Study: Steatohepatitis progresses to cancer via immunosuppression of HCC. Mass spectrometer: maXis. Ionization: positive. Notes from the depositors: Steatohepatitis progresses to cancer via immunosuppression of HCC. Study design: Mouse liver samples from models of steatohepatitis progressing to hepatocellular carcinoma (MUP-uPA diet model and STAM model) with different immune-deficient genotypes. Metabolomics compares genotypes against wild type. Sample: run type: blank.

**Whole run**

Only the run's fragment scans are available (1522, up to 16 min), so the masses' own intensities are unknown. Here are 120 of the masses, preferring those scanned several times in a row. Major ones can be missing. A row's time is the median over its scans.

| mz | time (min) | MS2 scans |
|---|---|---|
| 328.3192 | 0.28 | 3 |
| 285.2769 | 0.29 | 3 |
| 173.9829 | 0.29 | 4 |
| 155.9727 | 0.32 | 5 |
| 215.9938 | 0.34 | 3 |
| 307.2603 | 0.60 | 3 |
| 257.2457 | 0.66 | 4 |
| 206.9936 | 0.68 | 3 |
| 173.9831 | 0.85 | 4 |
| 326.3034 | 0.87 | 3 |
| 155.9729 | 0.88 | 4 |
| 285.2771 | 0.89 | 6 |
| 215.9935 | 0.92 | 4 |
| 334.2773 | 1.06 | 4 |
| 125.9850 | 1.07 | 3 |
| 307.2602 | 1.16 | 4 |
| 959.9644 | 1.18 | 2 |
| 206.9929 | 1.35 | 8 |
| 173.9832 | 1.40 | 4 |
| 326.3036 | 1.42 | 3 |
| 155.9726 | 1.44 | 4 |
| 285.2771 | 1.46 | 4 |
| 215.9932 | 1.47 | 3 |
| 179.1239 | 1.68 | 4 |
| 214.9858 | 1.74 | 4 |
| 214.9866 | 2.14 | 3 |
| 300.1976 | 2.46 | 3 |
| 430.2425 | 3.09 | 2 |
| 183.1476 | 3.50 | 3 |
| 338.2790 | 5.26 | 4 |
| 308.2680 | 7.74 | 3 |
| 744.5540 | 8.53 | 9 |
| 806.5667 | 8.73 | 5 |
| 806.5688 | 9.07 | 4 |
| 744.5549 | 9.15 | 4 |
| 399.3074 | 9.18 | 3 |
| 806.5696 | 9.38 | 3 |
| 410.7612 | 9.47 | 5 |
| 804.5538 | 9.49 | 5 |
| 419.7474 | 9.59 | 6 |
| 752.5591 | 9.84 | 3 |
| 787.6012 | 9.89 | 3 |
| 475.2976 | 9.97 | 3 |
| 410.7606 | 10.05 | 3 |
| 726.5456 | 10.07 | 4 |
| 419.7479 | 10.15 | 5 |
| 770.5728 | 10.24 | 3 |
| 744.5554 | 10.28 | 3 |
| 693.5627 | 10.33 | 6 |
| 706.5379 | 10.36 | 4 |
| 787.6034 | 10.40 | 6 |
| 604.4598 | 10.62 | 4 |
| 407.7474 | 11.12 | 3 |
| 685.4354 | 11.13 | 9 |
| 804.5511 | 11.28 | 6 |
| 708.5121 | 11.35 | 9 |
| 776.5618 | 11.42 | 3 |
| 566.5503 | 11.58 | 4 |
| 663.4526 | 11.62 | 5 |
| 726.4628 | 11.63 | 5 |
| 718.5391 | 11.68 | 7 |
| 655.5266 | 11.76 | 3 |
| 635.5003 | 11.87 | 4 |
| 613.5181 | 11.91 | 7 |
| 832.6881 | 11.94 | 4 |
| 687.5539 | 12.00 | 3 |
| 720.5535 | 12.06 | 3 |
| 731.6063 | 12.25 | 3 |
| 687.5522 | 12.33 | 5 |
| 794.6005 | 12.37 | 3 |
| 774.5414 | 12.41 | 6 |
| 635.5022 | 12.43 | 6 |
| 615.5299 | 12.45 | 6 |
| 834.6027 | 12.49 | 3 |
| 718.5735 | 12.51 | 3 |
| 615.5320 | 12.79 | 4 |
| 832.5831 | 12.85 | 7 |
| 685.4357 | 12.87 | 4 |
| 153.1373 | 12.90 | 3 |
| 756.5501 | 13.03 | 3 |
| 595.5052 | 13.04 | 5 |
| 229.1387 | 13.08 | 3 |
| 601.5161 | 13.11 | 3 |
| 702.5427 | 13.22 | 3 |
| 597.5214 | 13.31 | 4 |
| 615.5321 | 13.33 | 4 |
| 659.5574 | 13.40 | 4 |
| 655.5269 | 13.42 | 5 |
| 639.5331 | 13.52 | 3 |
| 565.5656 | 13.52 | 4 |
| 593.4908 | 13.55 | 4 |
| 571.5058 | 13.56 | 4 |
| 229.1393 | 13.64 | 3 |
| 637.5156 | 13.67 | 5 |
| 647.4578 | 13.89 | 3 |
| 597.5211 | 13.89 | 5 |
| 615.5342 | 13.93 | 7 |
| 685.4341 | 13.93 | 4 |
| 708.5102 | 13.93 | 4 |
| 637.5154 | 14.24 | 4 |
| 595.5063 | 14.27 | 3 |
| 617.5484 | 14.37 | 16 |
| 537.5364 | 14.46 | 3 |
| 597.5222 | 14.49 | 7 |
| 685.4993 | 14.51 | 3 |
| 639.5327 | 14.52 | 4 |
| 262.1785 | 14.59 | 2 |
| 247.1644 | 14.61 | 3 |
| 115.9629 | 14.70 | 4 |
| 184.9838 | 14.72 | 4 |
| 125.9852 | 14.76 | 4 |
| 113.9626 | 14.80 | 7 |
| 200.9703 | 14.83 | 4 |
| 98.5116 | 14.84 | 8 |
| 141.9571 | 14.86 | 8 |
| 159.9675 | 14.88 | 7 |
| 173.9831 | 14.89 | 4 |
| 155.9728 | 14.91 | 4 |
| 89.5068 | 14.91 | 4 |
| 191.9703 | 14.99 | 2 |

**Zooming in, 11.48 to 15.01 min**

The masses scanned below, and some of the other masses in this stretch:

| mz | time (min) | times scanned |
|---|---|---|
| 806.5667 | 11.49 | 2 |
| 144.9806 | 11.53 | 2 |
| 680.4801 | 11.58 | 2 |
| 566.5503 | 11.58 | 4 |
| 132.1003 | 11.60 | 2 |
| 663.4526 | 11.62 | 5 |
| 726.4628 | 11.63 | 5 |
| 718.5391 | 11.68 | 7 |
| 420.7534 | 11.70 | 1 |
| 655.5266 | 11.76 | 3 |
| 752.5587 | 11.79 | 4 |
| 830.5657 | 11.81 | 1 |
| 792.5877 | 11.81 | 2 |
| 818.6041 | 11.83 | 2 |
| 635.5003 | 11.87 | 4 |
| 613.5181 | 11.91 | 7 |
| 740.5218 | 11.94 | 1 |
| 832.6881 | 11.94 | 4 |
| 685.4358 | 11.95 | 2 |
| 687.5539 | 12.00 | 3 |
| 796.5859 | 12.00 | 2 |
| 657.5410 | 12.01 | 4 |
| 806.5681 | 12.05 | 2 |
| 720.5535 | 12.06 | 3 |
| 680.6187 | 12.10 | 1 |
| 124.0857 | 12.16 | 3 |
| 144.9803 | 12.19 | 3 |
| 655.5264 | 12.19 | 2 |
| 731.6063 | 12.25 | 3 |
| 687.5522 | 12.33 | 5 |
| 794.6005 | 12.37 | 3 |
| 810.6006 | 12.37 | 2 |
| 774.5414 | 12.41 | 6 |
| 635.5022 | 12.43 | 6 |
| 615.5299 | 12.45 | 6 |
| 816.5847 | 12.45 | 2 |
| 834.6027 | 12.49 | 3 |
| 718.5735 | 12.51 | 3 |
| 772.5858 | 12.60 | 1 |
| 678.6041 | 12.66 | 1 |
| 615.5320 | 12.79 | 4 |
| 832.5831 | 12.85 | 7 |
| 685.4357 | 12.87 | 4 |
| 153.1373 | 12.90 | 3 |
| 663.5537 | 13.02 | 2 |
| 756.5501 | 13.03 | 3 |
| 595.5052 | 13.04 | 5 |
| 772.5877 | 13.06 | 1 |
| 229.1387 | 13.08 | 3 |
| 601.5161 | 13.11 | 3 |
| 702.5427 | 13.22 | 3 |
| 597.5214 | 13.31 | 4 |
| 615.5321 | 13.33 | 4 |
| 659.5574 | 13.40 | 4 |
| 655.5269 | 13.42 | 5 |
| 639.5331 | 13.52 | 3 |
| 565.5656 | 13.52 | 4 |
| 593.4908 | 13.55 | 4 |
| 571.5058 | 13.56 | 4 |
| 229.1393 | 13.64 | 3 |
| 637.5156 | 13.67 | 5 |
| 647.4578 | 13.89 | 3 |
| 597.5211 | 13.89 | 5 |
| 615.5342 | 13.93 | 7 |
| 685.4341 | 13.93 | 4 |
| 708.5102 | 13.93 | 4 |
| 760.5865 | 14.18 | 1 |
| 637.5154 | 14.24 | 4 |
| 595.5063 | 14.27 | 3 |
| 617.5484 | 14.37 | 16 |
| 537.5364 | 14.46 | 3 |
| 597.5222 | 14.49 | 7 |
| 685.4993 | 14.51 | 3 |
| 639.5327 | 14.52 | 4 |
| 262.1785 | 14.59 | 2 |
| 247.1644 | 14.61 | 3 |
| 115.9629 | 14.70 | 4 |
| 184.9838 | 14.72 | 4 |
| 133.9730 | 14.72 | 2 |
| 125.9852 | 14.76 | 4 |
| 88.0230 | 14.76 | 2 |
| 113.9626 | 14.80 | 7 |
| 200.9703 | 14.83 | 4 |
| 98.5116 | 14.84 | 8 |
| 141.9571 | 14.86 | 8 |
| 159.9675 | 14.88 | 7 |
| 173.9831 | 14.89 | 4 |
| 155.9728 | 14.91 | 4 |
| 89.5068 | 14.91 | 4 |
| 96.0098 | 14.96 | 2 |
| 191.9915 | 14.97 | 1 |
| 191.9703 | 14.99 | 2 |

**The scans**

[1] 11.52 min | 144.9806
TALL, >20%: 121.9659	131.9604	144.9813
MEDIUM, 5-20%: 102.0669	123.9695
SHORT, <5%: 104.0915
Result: Reads as inorganic or metal-containing ion. A better scan would help confirm this.

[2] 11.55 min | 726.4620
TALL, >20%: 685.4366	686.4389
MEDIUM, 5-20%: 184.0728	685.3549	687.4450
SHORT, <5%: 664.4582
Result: Ranked ion formulas (unconfirmed): C35H68NO14+ 0.24. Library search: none.

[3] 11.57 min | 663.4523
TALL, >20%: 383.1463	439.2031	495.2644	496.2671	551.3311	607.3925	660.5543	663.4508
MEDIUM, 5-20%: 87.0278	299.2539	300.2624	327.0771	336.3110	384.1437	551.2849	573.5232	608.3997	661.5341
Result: [M+H]+ of C42H63O4P; best candidate, uncertain: Tris(2,4-di-tert-butylphenyl)phosphate, CC(C)(C)c1ccc(OP(=O)(Oc2ccc(C(C)(C)C)cc2C(C)(C)C)Oc2ccc(C(C)(C)C)cc2C(C)(C)C)c(C(C)(C)C)c1. Class: Organic phosphoric acids and derivatives.
Peak formulas, by exact mass:
  663.4508 precursor
  607.3925 C38H56O4P+ loss of C4H8
  551.3311 C34H48O4P+
  495.2644 C30H40O4P+
  439.2031 C26H32O4P+
Possible structures for C42H63O4P [M+H]+ (probability):
  Tris(2,4-di-tert-butylphenyl)phosphate, CC(C)(C)c1ccc(OP(=O)(Oc2ccc(C(C)(C)C)cc2C(C)(C)C)Oc2ccc(C(C)(C)C)cc2C(C)(C)C)c(C(C)(C)C)c1: 0.52
  tris(2,6-ditert-butylphenyl) phosphate, CC(C)(C)c1cccc(C(C)(C)C)c1OP(=O)(Oc1c(C(C)(C)C)cccc1C(C)(C)C)Oc1c(C(C)(C)C)cccc1C(C)(C)C: 0.04
  not listed: 0.44

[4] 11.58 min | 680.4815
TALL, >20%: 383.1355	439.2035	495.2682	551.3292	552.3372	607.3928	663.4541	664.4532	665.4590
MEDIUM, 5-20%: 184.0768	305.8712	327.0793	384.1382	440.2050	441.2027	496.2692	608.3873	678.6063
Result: Elutes with scan 3, and the two masses fit one molecule, C42H63O4P, as [M+H]+ there and [M+NH4]+ here. The ion is then C42H67NO4P+.
Peak formulas, by exact mass:
  664.4532 C41H63NO4P+ loss of CH4
  663.4541 C42H64O4P+ loss of NH3
  608.3873 C37H55NO4P+ loss of C5H12
  607.3928 C38H56O4P+ loss of C4H11N
  551.3292 C34H48O4P+
  495.2682 C30H40O4P+
  439.2035 C26H32O4P+
  384.1382 C21H23NO4P+
  184.0768 C12H10NO+

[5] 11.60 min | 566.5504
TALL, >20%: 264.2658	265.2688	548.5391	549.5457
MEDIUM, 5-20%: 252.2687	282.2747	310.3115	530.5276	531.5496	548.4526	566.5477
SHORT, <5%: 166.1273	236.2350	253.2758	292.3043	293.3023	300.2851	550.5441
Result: Tentatively the lipid Cer 36:1;O2 (C36H71NO3, [M+H]+).
Peak formulas, by exact mass:
  566.5477 precursor
  548.5391 C36H70NO2+ loss of H2O
  530.5276 C36H68NO+ loss of 2 H2O
  310.3115 C20H40NO+
  264.2658 C18H34N+
  252.2687 C17H34N+
  236.2350 C16H30N+

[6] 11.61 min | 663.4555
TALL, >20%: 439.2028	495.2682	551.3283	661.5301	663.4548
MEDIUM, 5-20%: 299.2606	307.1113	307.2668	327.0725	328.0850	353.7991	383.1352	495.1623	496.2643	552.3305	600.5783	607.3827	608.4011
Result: [M+H]+ of C42H63O4P; a weak lead is Tris(2,4-di-tert-butylphenyl)phosphate, CC(C)(C)c1ccc(OP(=O)(Oc2ccc(C(C)(C)C)cc2C(C)(C)C)Oc2ccc(C(C)(C)C)cc2C(C)(C)C)c(C(C)(C)C)c1 or something close to it.
Peak formulas, by exact mass:
  663.4548 precursor
  551.3283 C34H48O4P+
  495.2682 C30H40O4P+
  439.2028 C26H32O4P+
Possible structures for C42H63O4P [M+H]+ (probability):
  Tris(2,4-di-tert-butylphenyl)phosphate, CC(C)(C)c1ccc(OP(=O)(Oc2ccc(C(C)(C)C)cc2C(C)(C)C)Oc2ccc(C(C)(C)C)cc2C(C)(C)C)c(C(C)(C)C)c1: 0.49
  tris(2,6-ditert-butylphenyl) phosphate, CC(C)(C)c1cccc(C(C)(C)C)c1OP(=O)(Oc1c(C(C)(C)C)cccc1C(C)(C)C)Oc1c(C(C)(C)C)cccc1C(C)(C)C: 0.06
  tris(2,3-ditert-butylphenyl) phosphate, CC(C)(C)c1cccc(OP(=O)(Oc2cccc(C(C)(C)C)c2C(C)(C)C)Oc2cccc(C(C)(C)C)c2C(C)(C)C)c1C(C)(C)C: 0.03
  tris(2,5-ditert-butylphenyl) phosphate, CC(C)(C)c1ccc(C(C)(C)C)c(OP(=O)(Oc2cc(C(C)(C)C)ccc2C(C)(C)C)Oc2cc(C(C)(C)C)ccc2C(C)(C)C)c1: 0.03
  not listed: 0.39

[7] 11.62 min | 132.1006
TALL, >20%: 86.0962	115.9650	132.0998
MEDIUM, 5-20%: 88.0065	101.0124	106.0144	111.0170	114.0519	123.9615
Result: Mass differences fit CH2O2 to 86.0962. Small ions: 86.0962 C5H12N+. Commonly read as 86.0962 (leucine or isoleucine immonium), though other structures fit. No confident formula. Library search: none.

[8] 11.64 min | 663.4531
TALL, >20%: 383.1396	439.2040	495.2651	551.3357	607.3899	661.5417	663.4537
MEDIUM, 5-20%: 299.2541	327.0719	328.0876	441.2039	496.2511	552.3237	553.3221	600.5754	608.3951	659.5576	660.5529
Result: [M+H]+ of C42H63O4P; a weak lead is Tris(2,4-di-tert-butylphenyl)phosphate, CC(C)(C)c1ccc(OP(=O)(Oc2ccc(C(C)(C)C)cc2C(C)(C)C)Oc2ccc(C(C)(C)C)cc2C(C)(C)C)c(C(C)(C)C)c1 or something close to it.
Peak formulas, by exact mass:
  663.4537 precursor
  607.3899 C38H56O4P+ loss of C4H8
  495.2651 C30H40O4P+
  439.2040 C26H32O4P+
  383.1396 C22H24O4P+
Possible structures for C42H63O4P [M+H]+ (probability):
  Tris(2,4-di-tert-butylphenyl)phosphate, CC(C)(C)c1ccc(OP(=O)(Oc2ccc(C(C)(C)C)cc2C(C)(C)C)Oc2ccc(C(C)(C)C)cc2C(C)(C)C)c(C(C)(C)C)c1: 0.43
  tris(2,5-ditert-butylphenyl) phosphate, CC(C)(C)c1ccc(C(C)(C)C)c(OP(=O)(Oc2cc(C(C)(C)C)ccc2C(C)(C)C)Oc2cc(C(C)(C)C)ccc2C(C)(C)C)c1: 0.04
  tris(2,6-ditert-butylphenyl) phosphate, CC(C)(C)c1cccc(C(C)(C)C)c1OP(=O)(Oc1c(C(C)(C)C)cccc1C(C)(C)C)Oc1c(C(C)(C)C)cccc1C(C)(C)C: 0.04
  tris(2,3-ditert-butylphenyl) phosphate, CC(C)(C)c1cccc(OP(=O)(Oc2cccc(C(C)(C)C)c2C(C)(C)C)Oc2cccc(C(C)(C)C)c2C(C)(C)C)c1C(C)(C)C: 0.04
  not listed: 0.45

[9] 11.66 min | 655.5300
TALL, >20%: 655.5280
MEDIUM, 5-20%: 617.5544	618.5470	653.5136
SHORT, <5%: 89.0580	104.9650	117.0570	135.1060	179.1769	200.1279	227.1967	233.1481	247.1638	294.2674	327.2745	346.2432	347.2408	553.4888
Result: Small ions: 89.0580 C4H9O2+. Commonly read as 89.0580 (polyethylene glycol unit), though other structures fit. No confident formula. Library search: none.

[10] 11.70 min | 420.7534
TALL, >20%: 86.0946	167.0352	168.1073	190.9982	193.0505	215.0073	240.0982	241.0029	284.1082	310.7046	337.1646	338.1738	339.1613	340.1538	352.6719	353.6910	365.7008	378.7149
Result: Small ions: 86.0946 C5H12N+. No confident formula. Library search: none.

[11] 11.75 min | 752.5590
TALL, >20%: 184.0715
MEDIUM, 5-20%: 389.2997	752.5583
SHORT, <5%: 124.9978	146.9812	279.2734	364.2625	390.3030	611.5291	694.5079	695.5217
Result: Ion formula probably C43H79NO7P+. A better scan would help confirm this.
Peak formulas, by exact mass:
  752.5583 precursor
  184.0715 C5H15NO4P+

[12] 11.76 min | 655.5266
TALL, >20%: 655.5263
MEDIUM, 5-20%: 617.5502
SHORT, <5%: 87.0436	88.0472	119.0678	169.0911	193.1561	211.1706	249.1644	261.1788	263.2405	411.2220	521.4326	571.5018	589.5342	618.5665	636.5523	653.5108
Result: Small ions: 87.0436 C4H7O2+. No confident formula. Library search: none.

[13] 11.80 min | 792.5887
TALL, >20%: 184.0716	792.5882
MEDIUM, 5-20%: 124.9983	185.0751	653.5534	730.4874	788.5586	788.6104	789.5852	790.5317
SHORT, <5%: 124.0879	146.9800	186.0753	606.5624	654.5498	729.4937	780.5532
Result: Likely formula C46H82NO7P ([M+H]+, ion C46H83NO7P+). A better scan would help confirm this.
Peak formulas, by exact mass:
  792.5882 precursor
  184.0716 C5H15NO4P+
  124.9983 C2H6O4P+

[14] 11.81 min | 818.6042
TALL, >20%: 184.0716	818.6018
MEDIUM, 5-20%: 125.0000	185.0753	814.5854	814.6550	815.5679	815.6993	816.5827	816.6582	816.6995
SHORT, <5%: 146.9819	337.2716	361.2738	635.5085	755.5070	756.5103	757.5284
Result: Likely the lipid PC O-40:7 (C48H84NO7P, [M+H]+).
Peak formulas, by exact mass:
  818.6018 precursor
  635.5085 C42H67O4+
  184.0716 C5H15NO4P+
  125.0000 C2H6O4P+

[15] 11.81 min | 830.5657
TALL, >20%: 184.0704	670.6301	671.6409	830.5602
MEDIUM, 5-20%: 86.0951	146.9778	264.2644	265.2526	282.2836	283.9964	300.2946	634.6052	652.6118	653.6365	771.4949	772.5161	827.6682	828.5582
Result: Ion formula probably C48H81NO8P+.

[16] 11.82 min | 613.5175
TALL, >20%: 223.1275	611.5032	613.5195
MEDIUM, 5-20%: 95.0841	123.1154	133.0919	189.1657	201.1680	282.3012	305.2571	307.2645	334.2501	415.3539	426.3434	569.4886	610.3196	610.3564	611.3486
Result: No confident formula. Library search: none.

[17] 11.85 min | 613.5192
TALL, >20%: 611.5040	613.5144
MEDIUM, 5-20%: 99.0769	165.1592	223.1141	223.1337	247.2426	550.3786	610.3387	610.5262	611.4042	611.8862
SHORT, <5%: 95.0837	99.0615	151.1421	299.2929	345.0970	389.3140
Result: Ion formula probably C40H69O4+.

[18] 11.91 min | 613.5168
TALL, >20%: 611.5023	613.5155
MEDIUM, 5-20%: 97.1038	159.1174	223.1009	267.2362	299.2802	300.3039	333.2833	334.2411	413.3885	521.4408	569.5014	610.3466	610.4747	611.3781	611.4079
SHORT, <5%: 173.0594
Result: Small ions: 159.1174 C12H15+. No confident formula. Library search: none.

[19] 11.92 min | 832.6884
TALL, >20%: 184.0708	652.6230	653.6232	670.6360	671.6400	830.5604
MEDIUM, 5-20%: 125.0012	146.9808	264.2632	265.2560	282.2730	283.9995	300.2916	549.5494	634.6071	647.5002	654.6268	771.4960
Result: Mass differences fit C6H10O5 to 670.6360, C6H12O6 to 652.6230. No confident formula. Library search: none.

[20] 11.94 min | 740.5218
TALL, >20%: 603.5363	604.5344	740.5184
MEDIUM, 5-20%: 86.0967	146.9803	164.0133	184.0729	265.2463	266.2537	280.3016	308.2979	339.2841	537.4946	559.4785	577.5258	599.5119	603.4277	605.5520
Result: Likely formula C41H74NO8P ([M+H]+, ion C41H75NO8P+).
Peak formulas, by exact mass:
  740.5184 precursor
  605.5520 C39H73O4+
  603.5363 C39H71O4+
  599.5119 C36H72O4P+
  280.3016 C19H38N+
  184.0729 C5H15NO4P+
  86.0967 C5H12N+

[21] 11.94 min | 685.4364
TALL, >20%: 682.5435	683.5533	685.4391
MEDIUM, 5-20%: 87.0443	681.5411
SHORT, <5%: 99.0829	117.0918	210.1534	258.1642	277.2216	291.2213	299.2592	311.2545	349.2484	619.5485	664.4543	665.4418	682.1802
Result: The ion is C42H63NaO4P+. This ion alone may not settle the call.

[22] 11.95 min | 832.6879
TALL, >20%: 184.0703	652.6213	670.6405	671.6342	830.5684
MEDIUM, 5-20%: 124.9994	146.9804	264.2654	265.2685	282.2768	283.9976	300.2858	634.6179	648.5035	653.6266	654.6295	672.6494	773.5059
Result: Mass differences fit C6H10O5 to 670.6405, C6H12O6 to 652.6213. No confident formula. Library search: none.

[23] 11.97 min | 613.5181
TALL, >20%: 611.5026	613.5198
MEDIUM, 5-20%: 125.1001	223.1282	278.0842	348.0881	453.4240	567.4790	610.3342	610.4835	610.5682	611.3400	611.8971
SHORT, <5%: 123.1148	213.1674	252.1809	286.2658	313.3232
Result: Mass differences fit C2H6O to 567.4790. No confident formula. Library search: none.

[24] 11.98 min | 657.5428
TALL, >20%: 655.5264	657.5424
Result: The ion is C40H74NaO5+.

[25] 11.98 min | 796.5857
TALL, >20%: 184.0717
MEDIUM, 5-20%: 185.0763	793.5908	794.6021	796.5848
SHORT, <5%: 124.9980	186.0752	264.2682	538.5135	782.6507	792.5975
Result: The ion is C45H83NO8P+.
Peak formulas, by exact mass:
  796.5848 precursor
  184.0717 C5H15NO4P+

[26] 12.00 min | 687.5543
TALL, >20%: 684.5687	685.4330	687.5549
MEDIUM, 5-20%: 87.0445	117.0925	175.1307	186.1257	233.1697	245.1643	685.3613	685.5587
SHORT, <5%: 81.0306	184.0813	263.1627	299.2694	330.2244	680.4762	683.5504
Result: Small ions: 117.0925 C6H13O2+, 87.0445 C4H7O2+. No confident formula. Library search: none.

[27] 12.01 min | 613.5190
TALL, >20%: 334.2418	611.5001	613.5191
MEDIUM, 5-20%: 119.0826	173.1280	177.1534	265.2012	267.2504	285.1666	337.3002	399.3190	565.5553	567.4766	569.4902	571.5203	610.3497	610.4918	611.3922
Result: Mass differences fit C2H6O to 567.4766. No confident formula. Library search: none.

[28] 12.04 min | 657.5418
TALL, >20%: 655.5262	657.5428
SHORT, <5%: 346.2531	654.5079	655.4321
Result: Ion formula probably C40H74NaO5+. A better scan would help confirm this.

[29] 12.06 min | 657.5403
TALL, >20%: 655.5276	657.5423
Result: Reads as inorganic or metal-containing ion. A better scan would help confirm this.

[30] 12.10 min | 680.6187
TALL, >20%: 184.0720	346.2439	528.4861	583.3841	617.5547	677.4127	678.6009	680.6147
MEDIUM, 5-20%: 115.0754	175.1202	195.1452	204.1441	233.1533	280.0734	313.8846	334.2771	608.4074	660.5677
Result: Ion formula probably C42H82NO5+.

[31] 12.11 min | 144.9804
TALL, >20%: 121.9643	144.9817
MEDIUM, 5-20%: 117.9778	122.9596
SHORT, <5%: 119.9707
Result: Ion formula probably C2H7ClO3P+. A better scan would help confirm this.

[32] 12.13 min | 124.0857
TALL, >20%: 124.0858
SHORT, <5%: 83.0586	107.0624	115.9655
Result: Ion formula probably C6H10N3+. A better scan would help confirm this.

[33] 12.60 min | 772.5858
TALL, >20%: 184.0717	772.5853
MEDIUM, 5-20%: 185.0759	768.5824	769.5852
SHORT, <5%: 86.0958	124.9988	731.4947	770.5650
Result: The ion is C43H83NO8P+.
Peak formulas, by exact mass:
  772.5853 precursor
  184.0717 C5H15NO4P+
  124.9988 C2H6O4P+

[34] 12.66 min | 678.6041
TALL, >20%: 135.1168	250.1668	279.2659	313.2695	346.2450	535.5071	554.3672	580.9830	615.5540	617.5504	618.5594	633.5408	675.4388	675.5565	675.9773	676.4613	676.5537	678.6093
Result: Mass differences fit C2H7N to 633.5408. No confident formula. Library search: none.

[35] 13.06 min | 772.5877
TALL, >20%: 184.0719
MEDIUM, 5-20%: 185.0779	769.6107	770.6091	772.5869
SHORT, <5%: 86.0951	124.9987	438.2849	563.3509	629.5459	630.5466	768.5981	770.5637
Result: The ion is C43H83NO8P+. Class: Glycerophospholipids.
Peak formulas, by exact mass:
  772.5869 precursor
  184.0719 C5H15NO4P+

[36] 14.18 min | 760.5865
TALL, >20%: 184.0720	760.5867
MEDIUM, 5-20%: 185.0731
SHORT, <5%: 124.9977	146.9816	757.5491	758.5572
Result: Tentatively the lipid PC 34:1 (C42H82NO8P, [M+H]+). A better scan would help confirm this.
Peak formulas, by exact mass:
  760.5867 precursor
  184.0720 C5H15NO4P+

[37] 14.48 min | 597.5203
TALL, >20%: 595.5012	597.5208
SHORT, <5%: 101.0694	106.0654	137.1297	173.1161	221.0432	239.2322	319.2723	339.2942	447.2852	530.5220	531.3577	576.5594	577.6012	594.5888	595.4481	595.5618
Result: Small ions: 106.0654 C7H8N+, 101.0694 C4H9N2O+. Ranked ion formulas (unconfirmed): C35H69N2O5+ 0.12. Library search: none.

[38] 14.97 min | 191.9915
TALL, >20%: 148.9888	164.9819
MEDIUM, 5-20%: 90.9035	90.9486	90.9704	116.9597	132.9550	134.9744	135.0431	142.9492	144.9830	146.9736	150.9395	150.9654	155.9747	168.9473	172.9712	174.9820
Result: Mass differences fit HCN to 164.9819, C2H5NO2 to 116.9597. No confident formula. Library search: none.

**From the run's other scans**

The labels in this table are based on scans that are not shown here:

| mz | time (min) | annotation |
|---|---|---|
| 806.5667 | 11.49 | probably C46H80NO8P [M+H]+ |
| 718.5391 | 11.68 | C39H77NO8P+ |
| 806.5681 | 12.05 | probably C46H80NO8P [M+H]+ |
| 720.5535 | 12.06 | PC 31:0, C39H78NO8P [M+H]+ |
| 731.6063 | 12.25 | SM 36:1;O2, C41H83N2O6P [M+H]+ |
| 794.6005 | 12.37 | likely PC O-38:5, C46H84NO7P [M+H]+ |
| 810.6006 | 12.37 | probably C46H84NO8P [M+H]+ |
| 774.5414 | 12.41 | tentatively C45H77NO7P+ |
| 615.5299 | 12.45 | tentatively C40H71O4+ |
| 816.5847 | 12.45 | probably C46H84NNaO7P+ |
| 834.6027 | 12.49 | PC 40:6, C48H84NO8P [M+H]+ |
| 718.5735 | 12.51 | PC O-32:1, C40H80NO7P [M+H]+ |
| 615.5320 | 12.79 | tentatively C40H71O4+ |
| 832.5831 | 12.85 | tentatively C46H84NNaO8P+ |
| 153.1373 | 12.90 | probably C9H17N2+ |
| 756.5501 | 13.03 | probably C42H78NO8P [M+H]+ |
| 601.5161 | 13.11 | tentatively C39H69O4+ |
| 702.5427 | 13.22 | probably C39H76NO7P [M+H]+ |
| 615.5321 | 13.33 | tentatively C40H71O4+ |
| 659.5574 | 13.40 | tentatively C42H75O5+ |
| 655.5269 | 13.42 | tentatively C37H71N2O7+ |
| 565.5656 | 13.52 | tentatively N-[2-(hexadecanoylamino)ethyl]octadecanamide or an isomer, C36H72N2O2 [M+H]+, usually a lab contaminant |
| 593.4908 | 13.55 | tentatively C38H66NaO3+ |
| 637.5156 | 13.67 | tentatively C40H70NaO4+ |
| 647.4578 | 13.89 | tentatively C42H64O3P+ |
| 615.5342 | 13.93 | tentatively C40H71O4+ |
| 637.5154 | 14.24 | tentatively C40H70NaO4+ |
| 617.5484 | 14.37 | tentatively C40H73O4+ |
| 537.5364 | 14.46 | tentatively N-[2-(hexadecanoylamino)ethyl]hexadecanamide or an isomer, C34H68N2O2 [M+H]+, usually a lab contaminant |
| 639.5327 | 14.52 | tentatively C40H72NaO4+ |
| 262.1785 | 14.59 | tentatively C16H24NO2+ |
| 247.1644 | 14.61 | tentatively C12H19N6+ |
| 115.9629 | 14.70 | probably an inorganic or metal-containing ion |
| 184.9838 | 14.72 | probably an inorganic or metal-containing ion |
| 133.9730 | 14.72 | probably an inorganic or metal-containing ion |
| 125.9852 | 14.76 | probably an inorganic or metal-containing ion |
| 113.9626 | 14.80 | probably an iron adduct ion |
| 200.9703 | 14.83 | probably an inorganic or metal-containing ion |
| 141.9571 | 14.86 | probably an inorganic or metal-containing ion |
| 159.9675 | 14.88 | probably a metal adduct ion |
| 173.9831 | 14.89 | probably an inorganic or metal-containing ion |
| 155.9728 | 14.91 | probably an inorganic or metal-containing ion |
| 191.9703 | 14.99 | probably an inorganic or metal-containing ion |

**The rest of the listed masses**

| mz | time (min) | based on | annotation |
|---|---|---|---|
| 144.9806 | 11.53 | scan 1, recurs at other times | probably an inorganic or metal-containing ion (perhaps background, or a peak's tail) |
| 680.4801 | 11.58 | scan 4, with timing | probably [M+NH4]+ of the molecule that gives 663.4526 (tentatively Tris(2,4-di-tert-butylphenyl)phosphate), usually a lab contaminant |
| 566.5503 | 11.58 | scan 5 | tentatively Cer 36:1;O2, C36H71NO3 [M+H]+ |
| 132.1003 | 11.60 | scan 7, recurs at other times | no label (perhaps background, or a peak's tail) |
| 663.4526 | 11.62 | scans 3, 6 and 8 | tentatively Tris(2,4-di-tert-butylphenyl)phosphate, C42H63O4P [M+H]+, usually a lab contaminant |
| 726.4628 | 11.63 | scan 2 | no label |
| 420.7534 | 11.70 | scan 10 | no label |
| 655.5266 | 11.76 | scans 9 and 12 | no label |
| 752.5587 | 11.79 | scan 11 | tentatively C43H79NO7P+ |
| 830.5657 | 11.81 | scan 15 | tentatively C48H81NO8P+ |
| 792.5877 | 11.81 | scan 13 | probably C46H82NO7P [M+H]+ |
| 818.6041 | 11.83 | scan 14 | likely PC O-40:7, C48H84NO7P [M+H]+ |
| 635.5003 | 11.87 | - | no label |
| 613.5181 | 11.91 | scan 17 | tentatively C40H69O4+ |
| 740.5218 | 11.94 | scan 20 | probably C41H74NO8P [M+H]+ |
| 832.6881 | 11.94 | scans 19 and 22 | no label |
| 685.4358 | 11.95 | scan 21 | probably C42H63NaO4P+ |
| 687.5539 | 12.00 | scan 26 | no label |
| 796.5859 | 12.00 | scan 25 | C45H83NO8P+ |
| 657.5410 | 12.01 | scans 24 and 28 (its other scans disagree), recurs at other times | probably C40H74NaO5+ (perhaps background, or a peak's tail) |
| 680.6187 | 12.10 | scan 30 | tentatively C42H82NO5+ |
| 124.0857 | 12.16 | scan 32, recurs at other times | tentatively C6H10N3+ (perhaps background, or a peak's tail) |
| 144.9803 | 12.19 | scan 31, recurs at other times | tentatively C2H7ClO3P+ (perhaps background, or a peak's tail) |
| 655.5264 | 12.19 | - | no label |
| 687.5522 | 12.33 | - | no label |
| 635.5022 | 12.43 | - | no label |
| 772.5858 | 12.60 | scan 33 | C43H83NO8P+ |
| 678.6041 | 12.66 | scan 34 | no label |
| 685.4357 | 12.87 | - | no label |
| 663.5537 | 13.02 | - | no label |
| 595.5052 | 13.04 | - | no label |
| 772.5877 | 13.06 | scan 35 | C43H83NO8P+ |
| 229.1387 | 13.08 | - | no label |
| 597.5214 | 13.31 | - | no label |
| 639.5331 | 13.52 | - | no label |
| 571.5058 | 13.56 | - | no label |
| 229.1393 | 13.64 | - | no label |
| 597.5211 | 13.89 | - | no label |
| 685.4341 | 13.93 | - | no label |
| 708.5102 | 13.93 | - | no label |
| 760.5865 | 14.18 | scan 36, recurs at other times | tentatively PC 34:1, C42H82NO8P [M+H]+ (perhaps background, or a peak's tail) |
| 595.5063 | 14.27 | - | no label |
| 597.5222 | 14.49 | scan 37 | no label |
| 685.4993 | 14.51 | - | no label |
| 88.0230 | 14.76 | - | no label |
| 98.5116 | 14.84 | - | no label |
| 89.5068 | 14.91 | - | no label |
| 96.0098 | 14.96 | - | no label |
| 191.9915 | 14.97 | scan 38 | no label |

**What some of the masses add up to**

- At 11.62 min, 2 masses probably come from one molecule, tentatively Tris(2,4-di-tert-butylphenyl)phosphate (C42H63O4P), usually a lab contaminant: 663.4526 [M+H]+ and 680.4801 [M+NH4]+.